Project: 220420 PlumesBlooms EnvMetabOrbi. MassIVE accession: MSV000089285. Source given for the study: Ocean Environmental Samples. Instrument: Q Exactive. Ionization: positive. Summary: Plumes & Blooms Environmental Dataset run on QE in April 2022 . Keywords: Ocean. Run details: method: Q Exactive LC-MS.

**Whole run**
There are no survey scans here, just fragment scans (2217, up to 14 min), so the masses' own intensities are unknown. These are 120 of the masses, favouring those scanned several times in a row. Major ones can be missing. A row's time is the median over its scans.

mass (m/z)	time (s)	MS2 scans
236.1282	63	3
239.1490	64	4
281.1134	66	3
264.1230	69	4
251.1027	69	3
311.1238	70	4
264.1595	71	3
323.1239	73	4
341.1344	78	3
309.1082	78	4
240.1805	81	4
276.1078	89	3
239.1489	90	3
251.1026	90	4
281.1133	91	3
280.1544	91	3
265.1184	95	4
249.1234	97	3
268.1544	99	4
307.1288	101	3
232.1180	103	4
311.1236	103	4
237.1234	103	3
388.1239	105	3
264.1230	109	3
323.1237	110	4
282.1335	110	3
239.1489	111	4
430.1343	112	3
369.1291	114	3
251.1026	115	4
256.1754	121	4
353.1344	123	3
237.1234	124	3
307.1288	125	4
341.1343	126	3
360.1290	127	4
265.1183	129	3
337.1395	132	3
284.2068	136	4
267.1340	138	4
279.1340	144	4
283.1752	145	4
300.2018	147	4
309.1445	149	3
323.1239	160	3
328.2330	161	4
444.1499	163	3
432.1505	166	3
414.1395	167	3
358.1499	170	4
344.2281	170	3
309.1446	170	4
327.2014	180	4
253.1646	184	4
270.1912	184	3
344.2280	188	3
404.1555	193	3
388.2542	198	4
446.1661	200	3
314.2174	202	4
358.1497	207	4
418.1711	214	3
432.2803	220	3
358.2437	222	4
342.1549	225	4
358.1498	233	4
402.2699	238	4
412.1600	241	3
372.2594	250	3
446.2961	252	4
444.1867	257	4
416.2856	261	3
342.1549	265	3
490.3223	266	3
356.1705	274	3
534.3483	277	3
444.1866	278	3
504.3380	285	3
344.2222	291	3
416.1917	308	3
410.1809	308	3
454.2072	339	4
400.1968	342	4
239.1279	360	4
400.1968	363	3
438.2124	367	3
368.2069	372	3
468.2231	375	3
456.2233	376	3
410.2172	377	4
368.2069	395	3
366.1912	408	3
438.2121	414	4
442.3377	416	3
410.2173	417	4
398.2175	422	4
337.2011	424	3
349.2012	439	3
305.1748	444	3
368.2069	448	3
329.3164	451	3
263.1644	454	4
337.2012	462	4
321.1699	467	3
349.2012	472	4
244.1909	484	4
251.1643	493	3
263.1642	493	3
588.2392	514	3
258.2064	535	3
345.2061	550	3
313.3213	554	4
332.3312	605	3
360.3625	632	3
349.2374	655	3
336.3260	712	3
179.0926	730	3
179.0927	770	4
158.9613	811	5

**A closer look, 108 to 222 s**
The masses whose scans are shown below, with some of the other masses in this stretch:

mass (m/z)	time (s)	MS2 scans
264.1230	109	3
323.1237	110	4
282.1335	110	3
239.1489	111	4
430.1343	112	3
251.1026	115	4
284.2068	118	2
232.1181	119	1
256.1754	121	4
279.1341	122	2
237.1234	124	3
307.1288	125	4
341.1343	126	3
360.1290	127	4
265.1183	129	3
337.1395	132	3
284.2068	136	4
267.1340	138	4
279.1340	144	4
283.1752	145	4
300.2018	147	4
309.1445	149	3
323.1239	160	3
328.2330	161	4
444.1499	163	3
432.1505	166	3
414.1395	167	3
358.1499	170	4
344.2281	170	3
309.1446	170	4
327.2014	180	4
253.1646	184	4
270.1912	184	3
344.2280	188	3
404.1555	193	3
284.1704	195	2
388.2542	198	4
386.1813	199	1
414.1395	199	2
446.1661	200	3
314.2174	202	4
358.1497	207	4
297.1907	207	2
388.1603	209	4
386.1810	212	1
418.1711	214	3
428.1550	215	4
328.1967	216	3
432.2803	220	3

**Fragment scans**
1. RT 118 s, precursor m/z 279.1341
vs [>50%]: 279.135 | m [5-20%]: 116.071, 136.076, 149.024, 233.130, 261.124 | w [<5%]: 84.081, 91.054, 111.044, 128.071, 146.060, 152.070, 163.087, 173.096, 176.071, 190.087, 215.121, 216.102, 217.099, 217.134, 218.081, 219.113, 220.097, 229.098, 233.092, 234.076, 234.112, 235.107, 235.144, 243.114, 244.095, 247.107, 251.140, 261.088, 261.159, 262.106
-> The ion is C14H19N2O4+. Confidence 0.99.
Annotated peaks:
  279.135 = C14H19N2O4+ precursor
  261.124 = C14H17N2O3+ (H2O lost)
  251.140 = C13H19N2O3+ (CO lost)
  247.107 = C13H15N2O3+ (CH4O lost)
  235.144 = C13H19N2O2+ (CO2 lost)
  235.107 = C12H15N2O3+ (C2H4O lost)
  234.112 = C13H16NO3+ (CH3NO lost)
  234.076 = C12H12NO4+ (C2H7N lost)
  233.130 = C13H17N2O2+ (CH2O2 lost)
  233.092 = C12H13N2O3+ (C2H6O lost)
  229.098 = C13H13N2O2+
  220.097 = C12H14NO3+ (C2H5NO lost)
  219.113 = C12H15N2O2+ (C2H4O2 lost)
  218.081 = C12H12NO3+ (C2H7NO lost)
  217.134 = C13H17N2O+ (CH2O3 lost)
  216.102 = C13H14NO2+ (CH5NO2 lost)
  190.087 = C11H12NO2+ (C3H7NO2 lost)
  176.071 = C10H10NO2+
  173.096 = C12H13O+
  163.087 = C9H11N2O+
  152.070 = C8H10NO2+
  149.024 = C8H5O3+
  146.060 = C9H8NO+
  136.076 = C8H10NO+
  128.071 = C6H10NO2+
  116.071 = C5H10NO2+
  111.044 = C6H7O2+
  91.054 = C7H7+
  84.081 = C5H10N+

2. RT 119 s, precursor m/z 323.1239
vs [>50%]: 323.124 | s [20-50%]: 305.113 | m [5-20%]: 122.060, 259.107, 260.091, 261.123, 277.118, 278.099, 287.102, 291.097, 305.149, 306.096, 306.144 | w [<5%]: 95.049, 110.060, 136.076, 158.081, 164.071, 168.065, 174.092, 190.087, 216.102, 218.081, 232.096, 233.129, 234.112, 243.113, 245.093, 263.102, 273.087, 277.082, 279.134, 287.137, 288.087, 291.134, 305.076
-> The ion is C15H19N2O6+. Confidence 0.99.
Annotated peaks:
  323.124 = C15H19N2O6+ precursor
  305.113 = C15H17N2O5+ (H2O lost)
  291.097 = C14H15N2O5+ (CH4O lost)
  288.087 = C15H14NO5+ (H2O + NH3 lost)
  287.102 = C15H15N2O4+ (2 H2O lost)
  279.134 = C14H19N2O4+ (CO2 lost)
  277.118 = C14H17N2O4+ (CH2O2 lost)
  277.082 = C13H13N2O5+ (C2H6O lost)
  273.087 = C14H13N2O4+
  263.102 = C13H15N2O4+ (C2H4O2 lost)
  261.123 = C14H17N2O3+ (CH2O3 lost)
  260.091 = C14H14NO4+ (CH5NO2 lost)
  259.107 = C14H15N2O3+ (CH2O2 + H2O lost)
  243.113 = C14H15N2O2+ (CH4O4 lost)
  234.112 = C13H16NO3+ (C2H3NO3 lost)
  233.129 = C13H17N2O2+ (C2H2O4 lost)
  232.096 = C13H14NO3+ (C2H5NO3 lost)
  218.081 = C12H12NO3+
  216.102 = C13H14NO2+
  190.087 = C11H12NO2+
  174.092 = C11H12NO+
  168.065 = C8H10NO3+
  164.071 = C9H10NO2+
  158.081 = C7H12NO3+
  136.076 = C8H10NO+
  122.060 = C7H8NO+
  110.060 = C6H8NO+
  95.049 = C6H7O+

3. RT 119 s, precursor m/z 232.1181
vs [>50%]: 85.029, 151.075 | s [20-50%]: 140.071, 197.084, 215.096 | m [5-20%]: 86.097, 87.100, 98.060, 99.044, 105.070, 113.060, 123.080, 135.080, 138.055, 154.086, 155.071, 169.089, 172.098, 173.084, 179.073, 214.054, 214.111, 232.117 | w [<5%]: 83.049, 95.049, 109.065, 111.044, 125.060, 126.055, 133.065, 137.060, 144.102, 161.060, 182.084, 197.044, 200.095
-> The ion is C10H18NO5+. Confidence 0.99.
Annotated peaks:
  232.117 = C10H18NO5+ precursor
  172.098 = C8H14NO3+ (C2H4O2 lost)
  155.071 = C8H11O3+ (C2H7NO2 lost)
  154.086 = C8H12NO2+ (C2H6O3 lost)
  151.075 = C9H11O2+
  144.102 = C7H14NO2+ (C3H4O3 lost)
  140.071 = C7H10NO2+ (C3H8O3 lost)
  138.055 = C7H8NO2+
  135.080 = C9H11O+
  133.065 = C9H9O+
  126.055 = C6H8NO2+
  123.080 = C8H11O+
  113.060 = C6H9O2+
  109.065 = C7H9O+
  105.070 = C8H9+
  99.044 = C5H7O2+
  98.060 = C5H8NO+
  95.049 = C6H7O+
  86.097 = C5H12N+
  85.029 = C4H5O2+

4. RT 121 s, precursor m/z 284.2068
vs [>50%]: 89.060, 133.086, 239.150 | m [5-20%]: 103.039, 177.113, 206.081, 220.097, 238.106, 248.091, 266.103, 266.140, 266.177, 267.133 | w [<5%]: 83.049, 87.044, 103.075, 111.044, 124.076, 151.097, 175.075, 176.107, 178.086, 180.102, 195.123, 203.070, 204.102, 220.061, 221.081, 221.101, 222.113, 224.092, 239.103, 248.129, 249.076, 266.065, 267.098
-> C12H30NO6+; most likely C12H26O6 as [M+NH4]+. No structure assigned. Confidence 0.91. Class: Organooxygen compounds.
Possible structures for C12H26O6 [M+NH4]+ (probability):
  3,6,9,12,15-Pentaoxaheptadecan-1-ol, CCOCCOCCOCCOCCOCCO: 0.41
  something else: 0.59
Annotated peaks:
  239.150 = C10H23O6+ (C2H7N lost)
  195.123 = C8H19O5+ (C4H11NO lost)
  151.097 = C6H15O4+
  133.086 = C6H13O3+
  103.039 = C4H7O3+
  89.060 = C4H9O2+
  87.044 = C4H7O2+

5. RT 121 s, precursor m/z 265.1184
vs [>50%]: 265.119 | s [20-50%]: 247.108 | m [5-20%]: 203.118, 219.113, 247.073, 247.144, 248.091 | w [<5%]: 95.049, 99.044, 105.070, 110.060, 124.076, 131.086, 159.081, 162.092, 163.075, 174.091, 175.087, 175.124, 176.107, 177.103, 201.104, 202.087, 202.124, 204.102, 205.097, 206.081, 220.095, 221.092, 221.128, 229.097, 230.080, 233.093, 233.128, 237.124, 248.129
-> The ion is C13H17N2O4+. Confidence 1.00.
Annotated peaks:
  265.119 = C13H17N2O4+ precursor
  248.091 = C13H14NO4+ (NH3 lost)
  247.108 = C13H15N2O3+ (H2O lost)
  237.124 = C12H17N2O3+ (CO lost)
  233.093 = C12H13N2O3+ (CH4O lost)
  229.097 = C13H13N2O2+ (2 H2O lost)
  221.128 = C12H17N2O2+ (CO2 lost)
  221.092 = C11H13N2O3+ (C2H4O lost)
  219.113 = C12H15N2O2+ (CH2O2 lost)
  206.081 = C11H12NO3+ (C2H5NO lost)
  205.097 = C11H13N2O2+ (C2H4O2 lost)
  204.102 = C12H14NO2+ (CH3NO2 lost)
  203.118 = C12H15N2O+ (CH2O3 lost)
  202.087 = C12H12NO2+ (CH5NO2 lost)
  177.103 = C10H13N2O+ (C3H4O3 lost)
  176.107 = C11H14NO+ (C2H3NO3 lost)
  175.124 = C11H15N2+ (C2H2O4 lost)
  174.091 = C11H12NO+ (C2H5NO3 lost)
  163.075 = C10H11O2+
  162.092 = C10H12NO+
  159.081 = C11H11O+
  131.086 = C10H11+
  124.076 = C7H10NO+
  110.060 = C6H8NO+
  105.070 = C8H9+
  99.044 = C5H7O2+

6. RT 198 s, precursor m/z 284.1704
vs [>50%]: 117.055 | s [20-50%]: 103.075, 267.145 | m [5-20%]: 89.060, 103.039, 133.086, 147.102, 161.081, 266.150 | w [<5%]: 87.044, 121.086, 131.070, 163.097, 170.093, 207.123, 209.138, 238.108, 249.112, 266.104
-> Tentatively COC(=O)COCCOCCOCCOCCO (C11H22O7, [M+NH4]+). Confidence 0.67.
Possible structures for C11H22O7 [M+NH4]+ (probability):
  COC(=O)COCCOCCOCCOCCO: 0.67
  something else: 0.33
Annotated peaks:
  267.145 = C11H23O7+ (NH3 lost)
  147.102 = C7H15O3+
  133.086 = C6H13O3+
  117.055 = C5H9O3+
  103.075 = C5H11O2+
  103.039 = C4H7O3+
  89.060 = C4H9O2+
  87.044 = C4H7O2+

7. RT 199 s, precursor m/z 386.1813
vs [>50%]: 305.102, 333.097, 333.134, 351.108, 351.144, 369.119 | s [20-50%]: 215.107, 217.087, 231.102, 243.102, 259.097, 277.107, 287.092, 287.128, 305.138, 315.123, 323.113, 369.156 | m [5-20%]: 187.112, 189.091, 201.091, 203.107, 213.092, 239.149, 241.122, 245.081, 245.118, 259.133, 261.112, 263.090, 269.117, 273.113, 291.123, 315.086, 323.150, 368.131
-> C18H28NO8+; most likely C18H24O8 as [M+NH4]+. No structure assigned. Confidence 0.99.
Annotated peaks:
  351.144 = C18H23O7+ (H2O + NH3 lost)
  333.134 = C18H21O6+ (2 H2O + NH3 lost)
  323.150 = C17H23O6+ (CH5NO2 lost)
  323.113 = C16H19O7+
  315.123 = C18H19O5+
  305.138 = C17H21O5+
  305.102 = C16H17O6+
  291.123 = C16H19O5+
  287.128 = C17H19O4+
  287.092 = C16H15O5+
  277.107 = C15H17O5+
  273.113 = C16H17O4+
  269.117 = C17H17O3+
  261.112 = C15H17O4+
  259.133 = C16H19O3+
  259.097 = C15H15O4+
  245.118 = C15H17O3+
  243.102 = C15H15O3+
  241.122 = C16H17O2+
  239.149 = C10H23O6+
  203.107 = C13H15O2+
  201.091 = C13H13O2+
  189.091 = C12H13O2+
  187.112 = C13H15O+

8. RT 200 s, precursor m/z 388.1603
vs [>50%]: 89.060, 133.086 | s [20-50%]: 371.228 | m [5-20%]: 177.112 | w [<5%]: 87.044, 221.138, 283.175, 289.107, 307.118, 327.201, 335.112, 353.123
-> C17H26NO9+; most likely C17H22O9 as [M+NH4]+. No structure assigned. Confidence 0.87.
Annotated peaks:
  177.112 = C8H17O4+
  133.086 = C6H13O3+
  89.060 = C4H9O2+
  87.044 = C4H7O2+

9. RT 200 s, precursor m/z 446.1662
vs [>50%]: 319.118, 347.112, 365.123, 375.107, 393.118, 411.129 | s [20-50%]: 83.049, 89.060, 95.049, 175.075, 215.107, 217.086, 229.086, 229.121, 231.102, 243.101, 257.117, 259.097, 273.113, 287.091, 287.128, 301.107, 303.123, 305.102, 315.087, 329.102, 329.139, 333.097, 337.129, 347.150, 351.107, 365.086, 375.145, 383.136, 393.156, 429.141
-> C19H28NO11+; most likely C19H24O11 as [M+NH4]+. No structure assigned. Confidence 0.89.
Annotated peaks:
  429.141 = C19H25O11+ (NH3 lost)
  411.129 = C19H23O10+ (H2O + NH3 lost)
  393.118 = C19H21O9+ (2 H2O + NH3 lost)
  375.107 = C19H19O8+
  365.123 = C18H21O8+
  365.086 = C17H17O9+
  351.107 = C17H19O8+
  347.112 = C18H19O7+
  337.129 = C17H21O7+
  333.097 = C17H17O7+
  329.102 = C18H17O6+
  319.118 = C17H19O6+
  315.087 = C17H15O6+
  305.102 = C16H17O6+
  303.123 = C17H19O5+
  301.107 = C17H17O5+
  287.128 = C17H19O4+
  287.091 = C16H15O5+
  273.113 = C16H17O4+
  257.117 = C16H17O3+
  243.101 = C15H15O3+
  231.102 = C14H15O3+
  229.086 = C14H13O3+
  217.086 = C13H13O3+
  215.107 = C14H15O2+
  175.075 = C11H11O2+
  95.049 = C6H7O+
  89.060 = C4H9O2+
  83.049 = C5H7O+

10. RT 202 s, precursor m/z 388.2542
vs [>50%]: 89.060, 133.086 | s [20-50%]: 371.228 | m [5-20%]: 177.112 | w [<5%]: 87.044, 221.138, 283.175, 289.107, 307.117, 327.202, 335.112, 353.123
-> Tentatively Octaethylene glycol, OCCOCCOCCOCCOCCOCCOCCOCCO (C16H34O9, [M+NH4]+). Confidence 0.60. Class: Organooxygen compounds.
Possible structures for C16H34O9 [M+NH4]+ (probability):
  Octaethylene glycol, OCCOCCOCCOCCOCCOCCOCCOCCO: 0.60
  something else: 0.40
Annotated peaks:
  371.228 = C16H35O9+ (NH3 lost)
  177.112 = C8H17O4+
  133.086 = C6H13O3+
  89.060 = C4H9O2+
  87.044 = C4H7O2+

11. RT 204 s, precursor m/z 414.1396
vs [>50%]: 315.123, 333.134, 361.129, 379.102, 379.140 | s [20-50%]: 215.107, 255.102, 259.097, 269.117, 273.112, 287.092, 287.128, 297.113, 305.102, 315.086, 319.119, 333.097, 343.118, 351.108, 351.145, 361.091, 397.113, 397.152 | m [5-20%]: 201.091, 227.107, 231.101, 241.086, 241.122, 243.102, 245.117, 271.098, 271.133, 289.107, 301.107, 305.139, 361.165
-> C18H24NO10+; most likely C18H20O10 as [M+NH4]+. No structure assigned. Confidence 0.92.
Annotated peaks:
  397.113 = C18H21O10+ (NH3 lost)
  379.102 = C18H19O9+ (H2O + NH3 lost)
  361.091 = C18H17O8+ (2 H2O + NH3 lost)
  351.108 = C17H19O8+ (CH5NO2 lost)
  333.097 = C17H17O7+
  319.119 = C17H19O6+ (CH5NO4 lost)
  315.086 = C17H15O6+
  305.139 = C17H21O5+
  305.102 = C16H17O6+
  301.107 = C17H17O5+
  289.107 = C16H17O5+
  287.128 = C17H19O4+
  287.092 = C16H15O5+
  273.112 = C16H17O4+
  271.133 = C17H19O3+
  269.117 = C17H17O3+
  259.097 = C15H15O4+
  255.102 = C16H15O3+
  245.117 = C15H17O3+
  243.102 = C15H15O3+
  241.122 = C16H17O2+
  241.086 = C15H13O3+
  231.101 = C14H15O3+
  227.107 = C15H15O2+
  215.107 = C14H15O2+
  201.091 = C13H13O2+

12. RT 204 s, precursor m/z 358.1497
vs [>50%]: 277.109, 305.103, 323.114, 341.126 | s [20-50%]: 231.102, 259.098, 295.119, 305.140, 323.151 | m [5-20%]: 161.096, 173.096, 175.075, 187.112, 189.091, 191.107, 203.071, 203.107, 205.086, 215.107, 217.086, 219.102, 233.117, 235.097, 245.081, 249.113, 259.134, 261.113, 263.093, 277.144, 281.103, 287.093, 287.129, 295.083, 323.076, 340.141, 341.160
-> C16H24NO8+; most likely C16H20O8 as [M+NH4]+. No structure assigned.

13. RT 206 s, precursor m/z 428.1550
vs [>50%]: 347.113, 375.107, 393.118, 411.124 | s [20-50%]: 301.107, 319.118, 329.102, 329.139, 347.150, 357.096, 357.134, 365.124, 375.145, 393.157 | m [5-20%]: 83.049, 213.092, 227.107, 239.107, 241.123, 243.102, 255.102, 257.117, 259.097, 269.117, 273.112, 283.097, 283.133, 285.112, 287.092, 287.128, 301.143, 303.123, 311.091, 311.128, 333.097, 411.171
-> C19H26NO10+; most likely C19H22O10 as [M+NH4]+. No structure assigned. Confidence 0.89.
Annotated peaks:
  393.118 = C19H21O9+ (H2O + NH3 lost)
  375.107 = C19H19O8+ (2 H2O + NH3 lost)
  365.124 = C18H21O8+ (CH5NO2 lost)
  347.113 = C18H19O7+
  333.097 = C17H17O7+
  329.102 = C18H17O6+
  319.118 = C17H19O6+
  311.091 = C18H15O5+
  303.123 = C17H19O5+
  301.143 = C18H21O4+
  301.107 = C17H17O5+
  287.128 = C17H19O4+
  287.092 = C16H15O5+
  285.112 = C17H17O4+
  283.133 = C18H19O3+
  283.097 = C17H15O4+
  273.112 = C16H17O4+
  269.117 = C17H17O3+
  259.097 = C15H15O4+
  257.117 = C16H17O3+
  255.102 = C16H15O3+
  243.102 = C15H15O3+
  241.123 = C16H17O2+
  239.107 = C16H15O2+
  227.107 = C15H15O2+
  213.092 = C14H13O2+
  83.049 = C5H7O+

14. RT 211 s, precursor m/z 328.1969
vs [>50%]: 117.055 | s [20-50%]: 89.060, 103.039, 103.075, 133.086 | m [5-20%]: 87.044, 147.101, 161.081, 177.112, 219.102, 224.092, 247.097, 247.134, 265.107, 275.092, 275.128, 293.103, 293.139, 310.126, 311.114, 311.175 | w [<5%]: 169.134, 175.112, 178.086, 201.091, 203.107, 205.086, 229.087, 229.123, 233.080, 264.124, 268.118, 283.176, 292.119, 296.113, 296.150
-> Tentatively COC(=O)COCCOCCOCCOCCOCCO or a related isomer (C13H26O8, [M+NH4]+). Confidence 0.52.
Possible structures for C13H26O8 [M+NH4]+ (probability):
  COC(=O)COCCOCCOCCOCCOCCO: 0.24
  something else: 0.76
Annotated peaks:
  283.176 = C12H27O7+ (CH3NO lost)
  177.112 = C8H17O4+
  161.081 = C7H13O4+
  147.101 = C7H15O3+
  133.086 = C6H13O3+
  117.055 = C5H9O3+
  103.075 = C5H11O2+
  103.039 = C4H7O3+
  89.060 = C4H9O2+
  87.044 = C4H7O2+

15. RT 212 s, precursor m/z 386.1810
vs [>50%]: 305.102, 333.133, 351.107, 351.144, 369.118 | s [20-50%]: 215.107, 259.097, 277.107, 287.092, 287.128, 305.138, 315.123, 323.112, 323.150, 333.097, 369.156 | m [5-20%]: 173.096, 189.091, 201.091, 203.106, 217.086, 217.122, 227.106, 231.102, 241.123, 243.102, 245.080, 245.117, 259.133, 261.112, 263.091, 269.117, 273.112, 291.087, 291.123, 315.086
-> C18H28NO8+; most likely C18H24O8 as [M+NH4]+. No structure assigned. Confidence 0.99.
Annotated peaks:
  369.156 = C18H25O8+ (NH3 lost)
  351.144 = C18H23O7+ (H2O + NH3 lost)
  333.133 = C18H21O6+ (2 H2O + NH3 lost)
  323.150 = C17H23O6+ (CH5NO2 lost)
  323.112 = C16H19O7+
  315.123 = C18H19O5+
  305.138 = C17H21O5+
  305.102 = C16H17O6+
  291.123 = C16H19O5+
  291.087 = C15H15O6+
  287.128 = C17H19O4+
  287.092 = C16H15O5+
  277.107 = C15H17O5+
  273.112 = C16H17O4+
  269.117 = C17H17O3+
  261.112 = C15H17O4+
  259.133 = C16H19O3+
  259.097 = C15H15O4+
  245.117 = C15H17O3+
  243.102 = C15H15O3+
  241.123 = C16H17O2+
  227.106 = C15H15O2+
  217.122 = C14H17O2+
  203.106 = C13H15O2+
  201.091 = C13H13O2+
  189.091 = C12H13O2+
  173.096 = C12H13O+

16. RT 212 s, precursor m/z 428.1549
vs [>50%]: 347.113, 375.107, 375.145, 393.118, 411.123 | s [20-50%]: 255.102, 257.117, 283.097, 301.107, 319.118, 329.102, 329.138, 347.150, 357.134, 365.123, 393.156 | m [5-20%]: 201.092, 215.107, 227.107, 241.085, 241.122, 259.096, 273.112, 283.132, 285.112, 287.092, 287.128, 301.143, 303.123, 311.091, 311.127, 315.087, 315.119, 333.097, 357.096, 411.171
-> C19H26NO10+; most likely C19H22O10 as [M+NH4]+. No structure assigned. Confidence 0.89.
Annotated peaks:
  393.118 = C19H21O9+ (H2O + NH3 lost)
  375.107 = C19H19O8+ (2 H2O + NH3 lost)
  365.123 = C18H21O8+ (CH5NO2 lost)
  347.113 = C18H19O7+
  333.097 = C17H17O7+
  329.102 = C18H17O6+
  319.118 = C17H19O6+
  315.087 = C17H15O6+
  311.091 = C18H15O5+
  303.123 = C17H19O5+
  301.143 = C18H21O4+
  301.107 = C17H17O5+
  287.128 = C17H19O4+
  287.092 = C16H15O5+
  285.112 = C17H17O4+
  283.132 = C18H19O3+
  283.097 = C17H15O4+
  273.112 = C16H17O4+
  259.096 = C15H15O4+
  257.117 = C16H17O3+
  255.102 = C16H15O3+
  241.122 = C16H17O2+
  227.107 = C15H15O2+
  215.107 = C14H15O2+
  201.092 = C13H13O2+

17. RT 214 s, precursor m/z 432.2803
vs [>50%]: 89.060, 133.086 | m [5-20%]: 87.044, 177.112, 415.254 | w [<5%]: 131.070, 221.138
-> Likely Nonaethylene glycol, OCCOCCOCCOCCOCCOCCOCCOCCOCCO (C18H38O10, [M+NH4]+). Confidence 0.88. Class: Organooxygen compounds.
Possible structures for C18H38O10 [M+NH4]+ (probability):
  Nonaethylene glycol, OCCOCCOCCOCCOCCOCCOCCOCCOCCO: 0.88
  something else: 0.12
Annotated peaks:
  415.254 = C18H39O10+ (NH3 lost)
  177.112 = C8H17O4+ (*CCOCCOCCOCCO)
  133.086 = C6H13O3+ (*CCOCCOCCO)
  89.060 = C4H9O2+ (*CCOCCO)
  87.044 = C4H7O2+

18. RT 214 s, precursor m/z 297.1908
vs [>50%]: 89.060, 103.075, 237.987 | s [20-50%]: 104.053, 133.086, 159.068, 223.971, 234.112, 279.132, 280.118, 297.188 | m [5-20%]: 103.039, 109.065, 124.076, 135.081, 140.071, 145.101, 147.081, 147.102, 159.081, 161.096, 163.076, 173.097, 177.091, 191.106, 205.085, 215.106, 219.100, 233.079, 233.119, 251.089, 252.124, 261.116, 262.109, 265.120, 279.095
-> The ion is C13H29O7+. This scan alone may not settle the call.

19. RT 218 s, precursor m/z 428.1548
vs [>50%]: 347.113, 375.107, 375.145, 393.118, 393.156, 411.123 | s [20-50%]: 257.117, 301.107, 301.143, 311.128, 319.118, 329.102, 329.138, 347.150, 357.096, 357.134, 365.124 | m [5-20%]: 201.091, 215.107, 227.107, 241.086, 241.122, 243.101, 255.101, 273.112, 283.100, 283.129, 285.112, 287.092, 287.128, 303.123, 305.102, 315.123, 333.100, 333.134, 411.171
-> C19H26NO10+; most likely C19H22O10 as [M+NH4]+. No structure assigned. Confidence 0.89.
Annotated peaks:
  393.118 = C19H21O9+ (H2O + NH3 lost)
  375.107 = C19H19O8+ (2 H2O + NH3 lost)
  365.124 = C18H21O8+ (CH5NO2 lost)
  347.113 = C18H19O7+
  333.134 = C18H21O6+ (CH5NO4 lost)
  329.102 = C18H17O6+
  319.118 = C17H19O6+
  315.123 = C18H19O5+
  305.102 = C16H17O6+
  303.123 = C17H19O5+
  301.143 = C18H21O4+
  301.107 = C17H17O5+
  287.128 = C17H19O4+
  287.092 = C16H15O5+
  285.112 = C17H17O4+
  273.112 = C16H17O4+
  257.117 = C16H17O3+
  255.101 = C16H15O3+
  243.101 = C15H15O3+
  241.122 = C16H17O2+
  227.107 = C15H15O2+
  215.107 = C14H15O2+
  201.091 = C13H13O2+

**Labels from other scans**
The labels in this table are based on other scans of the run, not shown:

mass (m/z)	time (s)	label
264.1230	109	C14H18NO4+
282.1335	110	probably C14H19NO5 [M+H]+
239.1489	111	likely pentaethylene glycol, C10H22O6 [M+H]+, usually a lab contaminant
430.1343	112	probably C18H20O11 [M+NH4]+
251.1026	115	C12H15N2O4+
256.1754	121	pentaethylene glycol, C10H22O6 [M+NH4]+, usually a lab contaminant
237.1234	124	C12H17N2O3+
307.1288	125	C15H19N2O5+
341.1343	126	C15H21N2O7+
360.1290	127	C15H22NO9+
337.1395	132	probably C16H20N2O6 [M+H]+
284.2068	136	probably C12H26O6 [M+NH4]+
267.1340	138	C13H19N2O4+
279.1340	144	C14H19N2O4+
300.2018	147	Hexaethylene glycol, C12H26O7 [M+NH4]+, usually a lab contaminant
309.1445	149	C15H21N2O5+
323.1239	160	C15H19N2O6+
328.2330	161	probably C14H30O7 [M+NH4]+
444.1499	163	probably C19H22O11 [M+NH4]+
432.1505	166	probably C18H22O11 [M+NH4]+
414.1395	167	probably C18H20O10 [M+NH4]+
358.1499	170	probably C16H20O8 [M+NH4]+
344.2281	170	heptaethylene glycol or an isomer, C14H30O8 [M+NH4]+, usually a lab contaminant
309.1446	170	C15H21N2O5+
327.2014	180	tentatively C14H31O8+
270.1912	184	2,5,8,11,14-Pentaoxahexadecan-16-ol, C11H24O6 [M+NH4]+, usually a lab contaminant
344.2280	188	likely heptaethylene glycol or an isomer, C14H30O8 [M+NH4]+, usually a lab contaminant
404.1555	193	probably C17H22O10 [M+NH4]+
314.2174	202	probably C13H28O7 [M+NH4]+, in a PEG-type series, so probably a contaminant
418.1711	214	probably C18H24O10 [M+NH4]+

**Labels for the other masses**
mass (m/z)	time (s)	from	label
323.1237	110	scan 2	C15H19N2O6+
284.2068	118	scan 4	probably C12H26O6 [M+NH4]+
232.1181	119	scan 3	C10H18NO5+
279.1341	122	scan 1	C14H19N2O4+
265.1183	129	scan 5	C13H17N2O4+
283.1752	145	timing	probably [M+H]+ of the molecule that gives 300.2018 (Hexaethylene glycol), usually a lab contaminant
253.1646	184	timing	probably [M+H]+ of the molecule that gives 270.1912 (2,5,8,11,14-Pentaoxahexadecan-16-ol), usually a lab contaminant
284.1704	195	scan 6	tentatively COC(=O)COCCOCCOCCOCCO, C11H22O7 [M+NH4]+, usually a lab contaminant
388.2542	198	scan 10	tentatively Octaethylene glycol, C16H34O9 [M+NH4]+, usually a lab contaminant
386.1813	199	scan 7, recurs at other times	probably C18H24O8 [M+NH4]+ (perhaps background, or a peak's tail)
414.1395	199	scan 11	probably C18H20O10 [M+NH4]+
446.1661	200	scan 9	probably C19H24O11 [M+NH4]+
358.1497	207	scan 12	probably C16H20O8 [M+NH4]+
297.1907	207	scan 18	probably C13H29O7+
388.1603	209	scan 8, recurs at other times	probably C17H22O9 [M+NH4]+ (perhaps background, or a peak's tail)
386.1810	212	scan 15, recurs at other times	probably C18H24O8 [M+NH4]+ (perhaps background, or a peak's tail)
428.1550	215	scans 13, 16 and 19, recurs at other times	probably C19H22O10 [M+NH4]+ (perhaps background, or a peak's tail)
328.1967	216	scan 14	tentatively COC(=O)COCCOCCOCCOCCOCCO or an isomer, C13H26O8 [M+NH4]+, usually a lab contaminant
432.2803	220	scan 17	likely Nonaethylene glycol, C18H38O10 [M+NH4]+, usually a lab contaminant

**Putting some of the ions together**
- At 147 s, 2 masses probably come from one molecule, Hexaethylene glycol (C12H26O7), usually a lab contaminant: 300.2018 [M+NH4]+ and 283.1752 [M+H]+.
- At 184 s, 2 masses probably come from one molecule, 2,5,8,11,14-Pentaoxahexadecan-16-ol (C11H24O6), usually a lab contaminant: 270.1912 [M+NH4]+ and 253.1646 [M+H]+.